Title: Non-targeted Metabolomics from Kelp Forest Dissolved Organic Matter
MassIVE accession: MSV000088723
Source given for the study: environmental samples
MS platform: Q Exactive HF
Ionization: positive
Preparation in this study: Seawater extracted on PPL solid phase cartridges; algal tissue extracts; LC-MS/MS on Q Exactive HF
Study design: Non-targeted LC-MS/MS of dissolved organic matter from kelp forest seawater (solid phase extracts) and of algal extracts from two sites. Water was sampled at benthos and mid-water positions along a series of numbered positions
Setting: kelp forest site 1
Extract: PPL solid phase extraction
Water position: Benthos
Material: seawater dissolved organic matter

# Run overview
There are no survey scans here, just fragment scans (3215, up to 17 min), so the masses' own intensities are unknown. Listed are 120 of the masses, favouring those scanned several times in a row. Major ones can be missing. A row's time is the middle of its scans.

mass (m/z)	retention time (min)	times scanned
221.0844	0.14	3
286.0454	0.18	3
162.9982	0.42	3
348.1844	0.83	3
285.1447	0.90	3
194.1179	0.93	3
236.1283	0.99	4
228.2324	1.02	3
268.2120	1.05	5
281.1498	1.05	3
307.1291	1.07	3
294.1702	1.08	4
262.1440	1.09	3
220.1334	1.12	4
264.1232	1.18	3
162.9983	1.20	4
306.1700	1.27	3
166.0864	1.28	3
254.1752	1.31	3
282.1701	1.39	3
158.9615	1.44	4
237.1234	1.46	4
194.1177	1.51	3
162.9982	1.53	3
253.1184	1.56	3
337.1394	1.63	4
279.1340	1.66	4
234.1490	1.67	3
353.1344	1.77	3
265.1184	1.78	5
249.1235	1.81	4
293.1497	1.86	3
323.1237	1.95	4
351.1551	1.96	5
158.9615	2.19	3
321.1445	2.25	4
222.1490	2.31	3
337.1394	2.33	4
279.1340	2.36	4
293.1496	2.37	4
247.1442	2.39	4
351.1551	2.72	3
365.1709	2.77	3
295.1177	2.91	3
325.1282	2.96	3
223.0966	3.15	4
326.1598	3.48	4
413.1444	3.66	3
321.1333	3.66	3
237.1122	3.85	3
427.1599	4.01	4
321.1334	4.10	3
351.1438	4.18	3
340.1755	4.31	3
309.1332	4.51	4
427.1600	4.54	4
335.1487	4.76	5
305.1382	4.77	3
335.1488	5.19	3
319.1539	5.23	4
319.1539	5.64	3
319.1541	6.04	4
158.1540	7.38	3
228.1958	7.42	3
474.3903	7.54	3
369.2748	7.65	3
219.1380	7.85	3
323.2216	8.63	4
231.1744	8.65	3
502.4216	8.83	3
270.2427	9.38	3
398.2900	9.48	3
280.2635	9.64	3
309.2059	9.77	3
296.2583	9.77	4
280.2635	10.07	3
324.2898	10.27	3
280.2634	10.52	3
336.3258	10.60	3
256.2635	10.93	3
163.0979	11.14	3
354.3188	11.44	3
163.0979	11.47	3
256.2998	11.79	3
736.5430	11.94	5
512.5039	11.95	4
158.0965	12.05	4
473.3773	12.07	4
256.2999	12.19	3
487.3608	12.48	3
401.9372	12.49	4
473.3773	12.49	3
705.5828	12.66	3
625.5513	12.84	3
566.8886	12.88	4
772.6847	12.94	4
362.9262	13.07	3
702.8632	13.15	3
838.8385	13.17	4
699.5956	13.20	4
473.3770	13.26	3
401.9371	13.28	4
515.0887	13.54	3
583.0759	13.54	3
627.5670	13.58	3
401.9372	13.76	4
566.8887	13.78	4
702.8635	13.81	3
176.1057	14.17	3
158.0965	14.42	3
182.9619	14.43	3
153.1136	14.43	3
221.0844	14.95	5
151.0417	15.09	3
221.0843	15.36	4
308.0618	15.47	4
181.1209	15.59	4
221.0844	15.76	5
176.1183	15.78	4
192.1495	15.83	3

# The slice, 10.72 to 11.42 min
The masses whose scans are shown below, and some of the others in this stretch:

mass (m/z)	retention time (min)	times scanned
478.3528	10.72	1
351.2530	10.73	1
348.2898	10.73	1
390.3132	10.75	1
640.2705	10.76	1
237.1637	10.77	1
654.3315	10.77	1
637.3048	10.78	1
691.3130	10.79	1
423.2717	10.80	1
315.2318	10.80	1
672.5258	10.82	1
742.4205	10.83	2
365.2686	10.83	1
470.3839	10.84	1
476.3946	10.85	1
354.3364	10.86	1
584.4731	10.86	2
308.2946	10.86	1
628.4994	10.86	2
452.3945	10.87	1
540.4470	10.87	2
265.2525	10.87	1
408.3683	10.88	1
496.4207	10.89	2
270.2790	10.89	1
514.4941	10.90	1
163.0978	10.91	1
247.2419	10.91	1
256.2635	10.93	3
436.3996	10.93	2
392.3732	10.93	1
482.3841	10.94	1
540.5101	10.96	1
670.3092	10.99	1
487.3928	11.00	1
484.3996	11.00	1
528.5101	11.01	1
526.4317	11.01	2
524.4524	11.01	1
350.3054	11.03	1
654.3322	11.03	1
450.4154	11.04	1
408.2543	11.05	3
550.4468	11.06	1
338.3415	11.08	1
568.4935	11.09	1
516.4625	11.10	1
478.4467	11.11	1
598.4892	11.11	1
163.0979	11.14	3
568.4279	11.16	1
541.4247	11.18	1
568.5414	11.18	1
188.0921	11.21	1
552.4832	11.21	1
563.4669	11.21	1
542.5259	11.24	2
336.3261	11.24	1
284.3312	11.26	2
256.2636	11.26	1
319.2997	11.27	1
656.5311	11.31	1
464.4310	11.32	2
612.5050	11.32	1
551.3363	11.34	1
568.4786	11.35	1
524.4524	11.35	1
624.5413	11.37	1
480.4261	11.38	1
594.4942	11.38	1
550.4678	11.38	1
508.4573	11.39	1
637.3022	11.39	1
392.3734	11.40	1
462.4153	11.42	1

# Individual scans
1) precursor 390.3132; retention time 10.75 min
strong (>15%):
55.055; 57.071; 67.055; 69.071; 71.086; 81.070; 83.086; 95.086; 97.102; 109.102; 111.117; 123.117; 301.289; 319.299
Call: Small ions: 123.117 C9H15+, 111.117 C8H15+, 109.102 C8H13+, 97.102 C7H13+, 95.086 C7H11+, 83.086 C6H11+, 81.070 C6H9+, 71.086 C5H11+, 69.071 C5H9+, 67.055 C5H7+. Formula candidates: C21H45NO3P+ 0.08. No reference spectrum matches.

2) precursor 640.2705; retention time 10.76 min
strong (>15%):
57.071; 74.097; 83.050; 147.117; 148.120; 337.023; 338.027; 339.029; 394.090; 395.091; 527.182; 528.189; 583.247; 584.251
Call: Small ions: 83.050 C5H7O+, 74.097 C4H12N+. No confident formula. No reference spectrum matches.

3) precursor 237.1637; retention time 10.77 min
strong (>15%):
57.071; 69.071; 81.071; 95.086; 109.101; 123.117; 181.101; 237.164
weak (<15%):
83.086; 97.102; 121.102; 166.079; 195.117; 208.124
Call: Tentatively 1-(4-butan-2-ylphenyl)-2-phenylethanol, CCC(C)c1ccc(C(O)Cc2ccccc2)cc1 (C18H22O, [M+H-H2O]+).
Peaks:
  237.164 precursor
  195.117 C15H15+
  181.101 C14H13+
  166.079 C13H10+•
  123.117 C9H15+
  121.102 C9H13+
  109.101 C8H13+
  97.102 C7H13+
  95.086 C7H11+
  83.086 C6H11+
  81.071 C6H9+
  69.071 C5H9+
  57.071 C4H9+
Chance of each structure for C18H22O [M+H-H2O]+:
  1-(4-butan-2-ylphenyl)-2-phenylethanol, CCC(C)c1ccc(C(O)Cc2ccccc2)cc1: 0.63
  something else: 0.37

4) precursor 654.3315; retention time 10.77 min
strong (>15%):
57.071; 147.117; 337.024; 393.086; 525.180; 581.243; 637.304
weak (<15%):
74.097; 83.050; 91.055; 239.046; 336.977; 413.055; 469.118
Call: Tentatively CC(C)(C)c1ccc(OP2(=O)OCC3(CO2)COP(=O)(Oc2ccc(C(C)(C)C)cc2C(C)(C)C)OC3)c(C(C)(C)C)c1 (C33H50O8P2, [M+NH4]+).
Peaks:
  581.243 C29H43O8P2+
  525.180 C25H35O8P2+
  469.118 C21H27O8P2+
  147.117 C11H15+
  83.050 C5H7O+
  57.071 C4H9+
Chance of each structure for C33H50O8P2 [M+NH4]+:
  CC(C)(C)c1ccc(OP2(=O)OCC3(CO2)COP(=O)(Oc2ccc(C(C)(C)C)cc2C(C)(C)C)OC3)c(C(C)(C)C)c1: 0.65
  something else: 0.35

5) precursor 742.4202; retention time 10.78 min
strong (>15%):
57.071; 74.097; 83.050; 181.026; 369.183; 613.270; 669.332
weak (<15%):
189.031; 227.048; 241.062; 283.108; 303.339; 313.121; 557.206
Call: Small ions: 83.050 C5H7O+, 74.097 C4H12N+, 57.071 C4H9+. No confident formula. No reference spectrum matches.

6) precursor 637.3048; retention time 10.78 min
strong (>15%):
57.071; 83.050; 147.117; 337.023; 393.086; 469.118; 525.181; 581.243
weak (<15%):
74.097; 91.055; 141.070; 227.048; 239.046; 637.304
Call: Comes out with scan 4, and the two masses fit one molecule, C33H50O8P2, as [M+NH4]+ there and [M+H]+ here. Tentatively CC(C)(C)c1ccc(OP2(=O)OCC3(CO2)COP(=O)(Oc2ccc(C(C)(C)C)cc2C(C)(C)C)OC3)c(C(C)(C)C)c1 (C33H50O8P2, [M+H]+).
Peaks:
  637.304 precursor
  581.243 C29H43O8P2+
  525.181 C25H35O8P2+
  469.118 C21H27O8P2+
  239.046 C4H17O7P2+
  227.048 C10H12O4P+
  147.117 C11H15+
  141.070 C11H9+
  91.055 C7H7+
  83.050 C5H7O+
  57.071 C4H9+
Chance of each structure for C33H50O8P2 [M+H]+:
  CC(C)(C)c1ccc(OP2(=O)OCC3(CO2)COP(=O)(Oc2ccc(C(C)(C)C)cc2C(C)(C)C)OC3)c(C(C)(C)C)c1: 0.64
  something else: 0.36

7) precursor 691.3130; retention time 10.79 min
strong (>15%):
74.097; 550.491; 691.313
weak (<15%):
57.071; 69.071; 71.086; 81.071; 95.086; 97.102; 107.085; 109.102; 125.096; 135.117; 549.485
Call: Ion C34H54NaO9P2+, likely [M+Na]+ of C34H54O9P2; structure open. Another ion of the same compound would help confirm this.
Peaks:
  691.313 precursor
  135.117 C10H15+
  125.096 C8H13O+
  109.102 C8H13+
  107.085 C8H11+
  97.102 C7H13+
  95.086 C7H11+
  81.071 C6H9+
  71.086 C5H11+
  69.071 C5H9+
  57.071 C4H9+

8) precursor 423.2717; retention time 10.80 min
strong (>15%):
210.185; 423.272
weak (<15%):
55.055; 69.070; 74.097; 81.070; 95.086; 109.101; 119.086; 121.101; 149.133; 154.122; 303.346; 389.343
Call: Small ions: 149.133 C11H17+, 121.101 C9H13+, 119.086 C9H11+, 95.086 C7H11+, 81.070 C6H9+, 74.097 C4H12N+, 69.070 C5H9+. No confident formula. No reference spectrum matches.

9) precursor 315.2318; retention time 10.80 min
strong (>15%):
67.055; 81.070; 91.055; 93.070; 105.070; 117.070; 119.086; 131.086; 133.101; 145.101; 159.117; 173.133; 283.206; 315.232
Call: Tentatively the lipid FA 20:5;O methyl ester (C21H32O3, [M+H-H2O]+).
Peaks:
  315.232 precursor
  283.206 C20H27O+
  173.133 C13H17+
  159.117 C12H15+
  145.101 C11H13+
  133.101 C10H13+
  131.086 C10H11+
  119.086 C9H11+
  117.070 C9H9+
  105.070 C8H9+
  93.070 C7H9+
  91.055 C7H7+
  81.070 C6H9+
  67.055 C5H7+

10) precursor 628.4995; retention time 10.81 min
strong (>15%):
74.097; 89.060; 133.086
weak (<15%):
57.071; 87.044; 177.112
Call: [M+NH4]+ of C32H66O10; a weak lead is CCCCCCCCCCCCCCOCCOCCOCCOCCOCCOCCOCCOCCOCCO or something close to it.
Peaks:
  177.112 C8H17O4+
  133.086 C6H13O3+
  89.060 C4H9O2+
  87.044 C4H7O2+

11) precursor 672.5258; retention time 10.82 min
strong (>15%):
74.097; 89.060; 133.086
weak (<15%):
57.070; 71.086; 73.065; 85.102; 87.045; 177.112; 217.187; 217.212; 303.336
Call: Tentative composition C34H74NO11+. Likely class: Organooxygen compounds.
Peaks:
  177.112 C8H17O4+
  133.086 C6H13O3+
  89.060 C4H9O2+
  87.045 C4H7O2+
  57.070 C4H9+

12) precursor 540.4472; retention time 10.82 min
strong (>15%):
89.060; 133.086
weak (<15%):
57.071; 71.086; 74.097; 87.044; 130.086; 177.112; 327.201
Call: [M+NH4]+ of C28H58O8; a weak lead is CCCCCCCCCCCCCCOCCOCCOCCOCCOCCOCCOCCO or something close to it. Likely class: Organooxygen compounds.

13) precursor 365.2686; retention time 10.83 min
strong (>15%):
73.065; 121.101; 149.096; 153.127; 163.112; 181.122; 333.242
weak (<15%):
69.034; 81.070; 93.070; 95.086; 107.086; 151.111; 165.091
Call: Ion C22H37O4+, likely [M+H]+ of C22H36O4; structure open.
Peaks:
  181.122 C11H17O2+
  165.091 C10H13O2+
  163.112 C11H15O+
  153.127 C10H17O+
  151.111 C10H15O+
  149.096 C10H13O+
  121.101 C9H13+
  107.086 C8H11+
  95.086 C7H11+
  93.070 C7H9+
  81.070 C6H9+
  73.065 C4H9O+
  69.034 C4H5O+

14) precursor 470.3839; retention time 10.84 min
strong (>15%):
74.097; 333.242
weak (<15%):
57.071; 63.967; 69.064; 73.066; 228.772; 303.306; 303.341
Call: Tentative composition C27H52NO5+. Another ion of the same compound would help confirm this.
Peaks:
  74.097 C4H12N+
  57.071 C4H9+

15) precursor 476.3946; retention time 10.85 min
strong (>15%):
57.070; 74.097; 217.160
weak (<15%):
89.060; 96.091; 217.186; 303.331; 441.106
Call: Formula candidates: C26H54NO6+ 0.81. Under C26H54NO6+: fragments: 217.160 C15H21O+, 57.070 C4H9+. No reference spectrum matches.

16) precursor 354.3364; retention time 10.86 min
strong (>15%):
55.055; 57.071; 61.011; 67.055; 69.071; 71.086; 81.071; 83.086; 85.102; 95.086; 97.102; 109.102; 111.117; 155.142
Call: Composition C22H44NO2+; not identified further.
Peaks:
  111.117 C8H15+
  109.102 C8H13+
  97.102 C7H13+
  95.086 C7H11+
  85.102 C6H13+
  83.086 C6H11+
  81.071 C6H9+
  71.086 C5H11+
  69.071 C5H9+
  67.055 C5H7+
  57.071 C4H9+
  55.055 C4H7+

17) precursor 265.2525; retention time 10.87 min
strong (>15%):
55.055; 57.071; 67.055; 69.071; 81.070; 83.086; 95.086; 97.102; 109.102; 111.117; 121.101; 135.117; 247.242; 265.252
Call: Composition C18H33O+; not identified further.
Peaks:
  265.252 precursor
  247.242 C18H31+
  135.117 C10H15+
  121.101 C9H13+
  111.117 C8H15+
  109.102 C8H13+
  97.102 C7H13+
  95.086 C7H11+
  83.086 C6H11+
  81.070 C6H9+
  69.071 C5H9+
  67.055 C5H7+
  57.071 C4H9+
  55.055 C4H7+

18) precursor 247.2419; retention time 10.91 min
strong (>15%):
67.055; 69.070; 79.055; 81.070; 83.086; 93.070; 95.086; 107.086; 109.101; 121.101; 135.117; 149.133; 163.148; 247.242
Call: Composition C18H31+; not identified further.
Peaks:
  247.242 precursor
  163.148 C12H19+
  149.133 C11H17+
  135.117 C10H15+
  121.101 C9H13+
  109.101 C8H13+
  107.086 C8H11+
  95.086 C7H11+
  93.070 C7H9+
  83.086 C6H11+
  81.070 C6H9+
  79.055 C6H7+
  69.070 C5H9+
  67.055 C5H7+

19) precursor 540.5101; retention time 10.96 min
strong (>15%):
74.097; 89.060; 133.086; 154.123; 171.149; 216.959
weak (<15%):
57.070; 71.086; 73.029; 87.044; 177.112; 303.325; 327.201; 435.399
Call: Small ions: 171.149 C9H19N2O+, 154.123 C9H16NO+, 133.086 C6H13O3+, 89.060 C4H9O2+, 87.044 C4H7O2+, 74.097 C4H12N+, 73.029 C3H5O2+, 71.086 C5H11+, 57.070 C4H9+. Possible markers: 133.086 (polyethylene glycol unit), 89.060 (polyethylene glycol unit). No confident formula. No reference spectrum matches.

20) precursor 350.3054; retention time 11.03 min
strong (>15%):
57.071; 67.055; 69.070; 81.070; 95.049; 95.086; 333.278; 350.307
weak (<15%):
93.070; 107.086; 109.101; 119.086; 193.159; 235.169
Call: Composition C22H40NO2+; not identified further.
Peaks:
  350.307 precursor
  193.159 C13H21O+
  119.086 C9H11+
  109.101 C8H13+
  107.086 C8H11+
  95.086 C7H11+
  95.049 C6H7O+
  93.070 C7H9+
  81.070 C6H9+
  69.070 C5H9+
  67.055 C5H7+
  57.071 C4H9+

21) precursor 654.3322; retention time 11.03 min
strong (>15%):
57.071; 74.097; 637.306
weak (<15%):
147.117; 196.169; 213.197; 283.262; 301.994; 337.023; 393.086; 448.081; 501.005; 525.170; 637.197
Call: Small ions: 74.097 C4H12N+, 57.071 C4H9+. No confident formula. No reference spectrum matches.

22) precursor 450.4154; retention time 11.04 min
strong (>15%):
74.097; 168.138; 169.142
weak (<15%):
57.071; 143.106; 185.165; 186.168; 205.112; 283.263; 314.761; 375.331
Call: Small ions: 168.138 C10H18NO+, 74.097 C4H12N+. No confident formula. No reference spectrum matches.

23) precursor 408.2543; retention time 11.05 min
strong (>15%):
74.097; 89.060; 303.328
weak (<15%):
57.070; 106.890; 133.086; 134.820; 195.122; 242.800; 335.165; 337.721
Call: Small ions: 133.086 C6H13O3+, 89.060 C4H9O2+, 74.097 C4H12N+, 57.070 C4H9+. Possible markers: 89.060 (polyethylene glycol unit). Formula candidates: C26H34NO3+ 0.25. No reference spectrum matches.

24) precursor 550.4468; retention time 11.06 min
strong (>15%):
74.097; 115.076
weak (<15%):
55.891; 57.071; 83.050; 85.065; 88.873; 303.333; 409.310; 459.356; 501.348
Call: Precursor ion composition C33H60NO5+; no structure assigned.
Peaks:
  115.076 C6H11O2+
  74.097 C4H12N+
  57.071 C4H9+

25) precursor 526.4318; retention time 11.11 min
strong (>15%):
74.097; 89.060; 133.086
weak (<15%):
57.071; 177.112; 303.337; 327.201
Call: Tentative composition C27H60NO8+.
Peaks:
  57.071 C4H9+

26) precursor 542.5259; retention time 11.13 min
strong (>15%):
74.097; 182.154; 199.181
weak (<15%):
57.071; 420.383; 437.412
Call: Small ions: 74.097 C4H12N+. Formula candidates: C32H68N3O3+ 0.33. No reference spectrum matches.

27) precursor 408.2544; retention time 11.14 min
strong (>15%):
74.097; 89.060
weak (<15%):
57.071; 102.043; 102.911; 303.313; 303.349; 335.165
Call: Small ions: 89.060 C4H9O2+, 74.097 C4H12N+, 57.071 C4H9+. Possible markers: 89.060 (polyethylene glycol unit). Formula candidates: C26H34NO3+ 0.31. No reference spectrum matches.

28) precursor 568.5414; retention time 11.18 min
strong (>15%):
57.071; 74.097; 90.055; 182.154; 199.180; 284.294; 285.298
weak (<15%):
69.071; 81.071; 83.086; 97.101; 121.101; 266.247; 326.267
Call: Small ions: 121.101 C9H13+, 97.101 C7H13+, 90.055 C3H8NO2+, 83.086 C6H11+, 81.071 C6H9+, 74.097 C4H12N+. Formula candidates: C34H70N3O3+ 0.20. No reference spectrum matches.

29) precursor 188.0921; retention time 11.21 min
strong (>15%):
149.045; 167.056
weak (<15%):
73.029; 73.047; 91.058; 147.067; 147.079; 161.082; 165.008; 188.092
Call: Reads as siloxane background ion.

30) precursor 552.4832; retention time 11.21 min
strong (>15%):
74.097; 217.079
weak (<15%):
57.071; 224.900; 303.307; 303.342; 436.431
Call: Composition C30H66NO7+; not identified further. Likely class: Organooxygen compounds. A better scan would help confirm this.
Peaks:
  57.071 C4H9+

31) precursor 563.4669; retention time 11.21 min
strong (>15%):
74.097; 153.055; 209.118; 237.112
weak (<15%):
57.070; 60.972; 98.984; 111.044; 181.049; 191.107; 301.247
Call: Composition C35H63O5+; not identified further.
Peaks:
  209.118 C12H17O3+
  191.107 C12H15O2+
  181.049 C9H9O4+
  153.055 C8H9O3+
  111.044 C6H7O2+
  57.070 C4H9+

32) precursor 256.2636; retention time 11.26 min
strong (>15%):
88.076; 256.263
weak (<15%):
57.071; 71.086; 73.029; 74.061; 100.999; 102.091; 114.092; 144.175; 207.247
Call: Likely Palmitamide, CCCCCCCCCCCCCCCC(N)=O or a close isomer (C16H33NO, [M+H]+).
Peaks:
  256.263 precursor
  144.175 C9H22N+
  114.092 C6H12NO+
  102.091 C5H12NO+
  88.076 C4H10NO+
  74.061 C3H8NO+
  71.086 C5H11+
  57.071 C4H9+

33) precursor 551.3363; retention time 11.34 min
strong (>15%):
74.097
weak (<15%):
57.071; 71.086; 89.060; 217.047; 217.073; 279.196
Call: Small ions: 89.060 C4H9O2+, 74.097 C4H12N+. No confident formula. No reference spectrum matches.

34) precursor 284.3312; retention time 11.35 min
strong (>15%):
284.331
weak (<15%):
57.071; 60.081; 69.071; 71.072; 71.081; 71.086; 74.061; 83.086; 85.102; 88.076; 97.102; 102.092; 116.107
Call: Tentative composition C19H42N+.
Peaks:
  284.331 precursor
  97.102 C7H13+
  85.102 C6H13+
  83.086 C6H11+
  71.086 C5H11+
  69.071 C5H9+
  60.081 C3H10N+
  57.071 C4H9+

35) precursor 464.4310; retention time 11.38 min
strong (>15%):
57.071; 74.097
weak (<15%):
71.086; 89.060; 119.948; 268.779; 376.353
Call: Small ions: 89.060 C4H9O2+, 74.097 C4H12N+. No confident formula. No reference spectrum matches.

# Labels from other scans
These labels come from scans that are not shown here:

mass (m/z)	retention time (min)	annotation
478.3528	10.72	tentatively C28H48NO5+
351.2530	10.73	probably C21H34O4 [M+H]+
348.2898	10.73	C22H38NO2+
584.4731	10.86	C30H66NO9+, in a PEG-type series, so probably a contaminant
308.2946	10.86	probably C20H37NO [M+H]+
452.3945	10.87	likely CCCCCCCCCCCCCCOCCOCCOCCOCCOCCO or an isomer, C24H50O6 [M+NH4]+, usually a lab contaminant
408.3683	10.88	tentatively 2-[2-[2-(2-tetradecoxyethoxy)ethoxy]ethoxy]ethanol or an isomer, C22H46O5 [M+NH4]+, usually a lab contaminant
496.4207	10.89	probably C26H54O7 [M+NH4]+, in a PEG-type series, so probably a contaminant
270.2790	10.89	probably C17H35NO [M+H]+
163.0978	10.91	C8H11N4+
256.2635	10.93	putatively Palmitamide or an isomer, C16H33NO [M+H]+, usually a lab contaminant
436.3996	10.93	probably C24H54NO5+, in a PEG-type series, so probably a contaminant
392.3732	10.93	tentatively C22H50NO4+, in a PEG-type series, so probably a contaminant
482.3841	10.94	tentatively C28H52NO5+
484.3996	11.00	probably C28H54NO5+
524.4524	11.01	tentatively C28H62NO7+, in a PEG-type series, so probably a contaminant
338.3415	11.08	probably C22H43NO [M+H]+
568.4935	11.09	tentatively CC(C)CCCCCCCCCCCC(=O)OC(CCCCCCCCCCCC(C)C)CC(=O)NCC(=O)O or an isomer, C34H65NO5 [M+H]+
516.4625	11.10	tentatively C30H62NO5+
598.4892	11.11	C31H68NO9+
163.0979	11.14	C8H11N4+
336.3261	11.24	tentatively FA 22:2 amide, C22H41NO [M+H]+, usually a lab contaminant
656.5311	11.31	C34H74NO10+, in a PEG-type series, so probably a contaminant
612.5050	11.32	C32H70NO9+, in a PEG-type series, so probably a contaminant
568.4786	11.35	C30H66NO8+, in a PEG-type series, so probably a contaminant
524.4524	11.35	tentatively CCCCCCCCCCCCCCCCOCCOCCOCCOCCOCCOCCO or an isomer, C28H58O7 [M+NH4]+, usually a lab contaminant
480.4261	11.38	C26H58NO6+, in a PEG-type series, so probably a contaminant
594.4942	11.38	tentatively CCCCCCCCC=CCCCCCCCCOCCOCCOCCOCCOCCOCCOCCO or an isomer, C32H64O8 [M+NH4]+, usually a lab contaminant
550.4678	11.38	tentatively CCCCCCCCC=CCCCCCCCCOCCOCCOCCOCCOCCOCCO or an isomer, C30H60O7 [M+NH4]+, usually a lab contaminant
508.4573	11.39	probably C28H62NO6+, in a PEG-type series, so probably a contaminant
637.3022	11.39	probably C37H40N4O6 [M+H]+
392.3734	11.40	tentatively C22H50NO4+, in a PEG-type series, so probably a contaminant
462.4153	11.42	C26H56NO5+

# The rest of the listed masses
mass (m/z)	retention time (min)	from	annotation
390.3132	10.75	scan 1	no label
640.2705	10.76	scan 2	no label
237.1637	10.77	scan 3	tentatively 1-(4-butan-2-ylphenyl)-2-phenylethanol, C18H22O [M+H-H2O]+
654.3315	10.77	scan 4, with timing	probably [M+NH4]+ of the molecule that gives 637.3048 (C33H50O8P2), usually a lab contaminant
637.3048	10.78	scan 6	tentatively CC(C)(C)c1ccc(OP2(=O)OCC3(CO2)COP(=O)(Oc2ccc(C(C)(C)C)cc2C(C)(C)C)OC3)c(C(C)(C)C)c1, C33H50O8P2 [M+H]+, usually a lab contaminant
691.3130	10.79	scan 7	probably C34H54O9P2 [M+Na]+
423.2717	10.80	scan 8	no label
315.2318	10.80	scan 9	tentatively FA 20:5;O methyl ester, C21H32O3 [M+H-H2O]+
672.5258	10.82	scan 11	tentatively C34H74NO11+, in a PEG-type series, so probably a contaminant
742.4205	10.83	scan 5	no label
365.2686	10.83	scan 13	probably C22H36O4 [M+H]+
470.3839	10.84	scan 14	tentatively C27H52NO5+
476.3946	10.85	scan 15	no label
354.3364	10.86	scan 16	C22H44NO2+
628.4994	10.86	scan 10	tentatively CCCCCCCCCCCCCCOCCOCCOCCOCCOCCOCCOCCOCCOCCO or an isomer, C32H66O10 [M+NH4]+, usually a lab contaminant
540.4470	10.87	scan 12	tentatively CCCCCCCCCCCCCCOCCOCCOCCOCCOCCOCCOCCO or an isomer, C28H58O8 [M+NH4]+, usually a lab contaminant
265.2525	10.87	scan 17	C18H33O+
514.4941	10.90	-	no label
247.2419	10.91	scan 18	C18H31+
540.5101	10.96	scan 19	no label
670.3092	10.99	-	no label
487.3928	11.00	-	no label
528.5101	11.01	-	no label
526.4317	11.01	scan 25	tentatively C27H60NO8+
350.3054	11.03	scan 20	C22H40NO2+
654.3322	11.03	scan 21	no label
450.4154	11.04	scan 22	no label
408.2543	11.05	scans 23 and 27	no label
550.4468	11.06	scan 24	C33H60NO5+
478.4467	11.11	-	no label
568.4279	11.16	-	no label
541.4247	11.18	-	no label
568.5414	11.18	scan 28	no label
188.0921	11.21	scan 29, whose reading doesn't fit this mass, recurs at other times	no label (perhaps background, or a peak's tail)
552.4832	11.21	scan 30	probably C30H66NO7+, in a PEG-type series, so probably a contaminant
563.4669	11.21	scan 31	C35H63O5+
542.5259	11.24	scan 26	no label
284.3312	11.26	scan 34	tentatively C19H42N+
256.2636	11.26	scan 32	likely Palmitamide or an isomer, C16H33NO [M+H]+, usually a lab contaminant
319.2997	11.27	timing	probably [M+H-NH3]+ of the molecule that gives 336.3261 (tentatively FA 22:2 amide), usually a lab contaminant
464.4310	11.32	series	likely an ethoxylated polymer, in a series 44.026 Da apart in neutral mass
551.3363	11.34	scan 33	no label
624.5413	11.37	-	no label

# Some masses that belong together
- At 10.78 min, 2 masses probably come from one molecule, tentatively CC(C)(C)c1ccc(OP2(=O)OCC3(CO2)COP(=O)(Oc2ccc(C(C)(C)C)cc2C(C)(C)C)OC3)c(C(C)(C)C)c1 (C33H50O8P2), usually a lab contaminant: 637.3048 [M+H]+ and 654.3315 [M+NH4]+.
- At 11.24 min, 2 masses probably come from one molecule, tentatively FA 22:2 amide (C22H41NO), usually a lab contaminant: 336.3261 [M+H]+ and 319.2997 [M+H-NH3]+.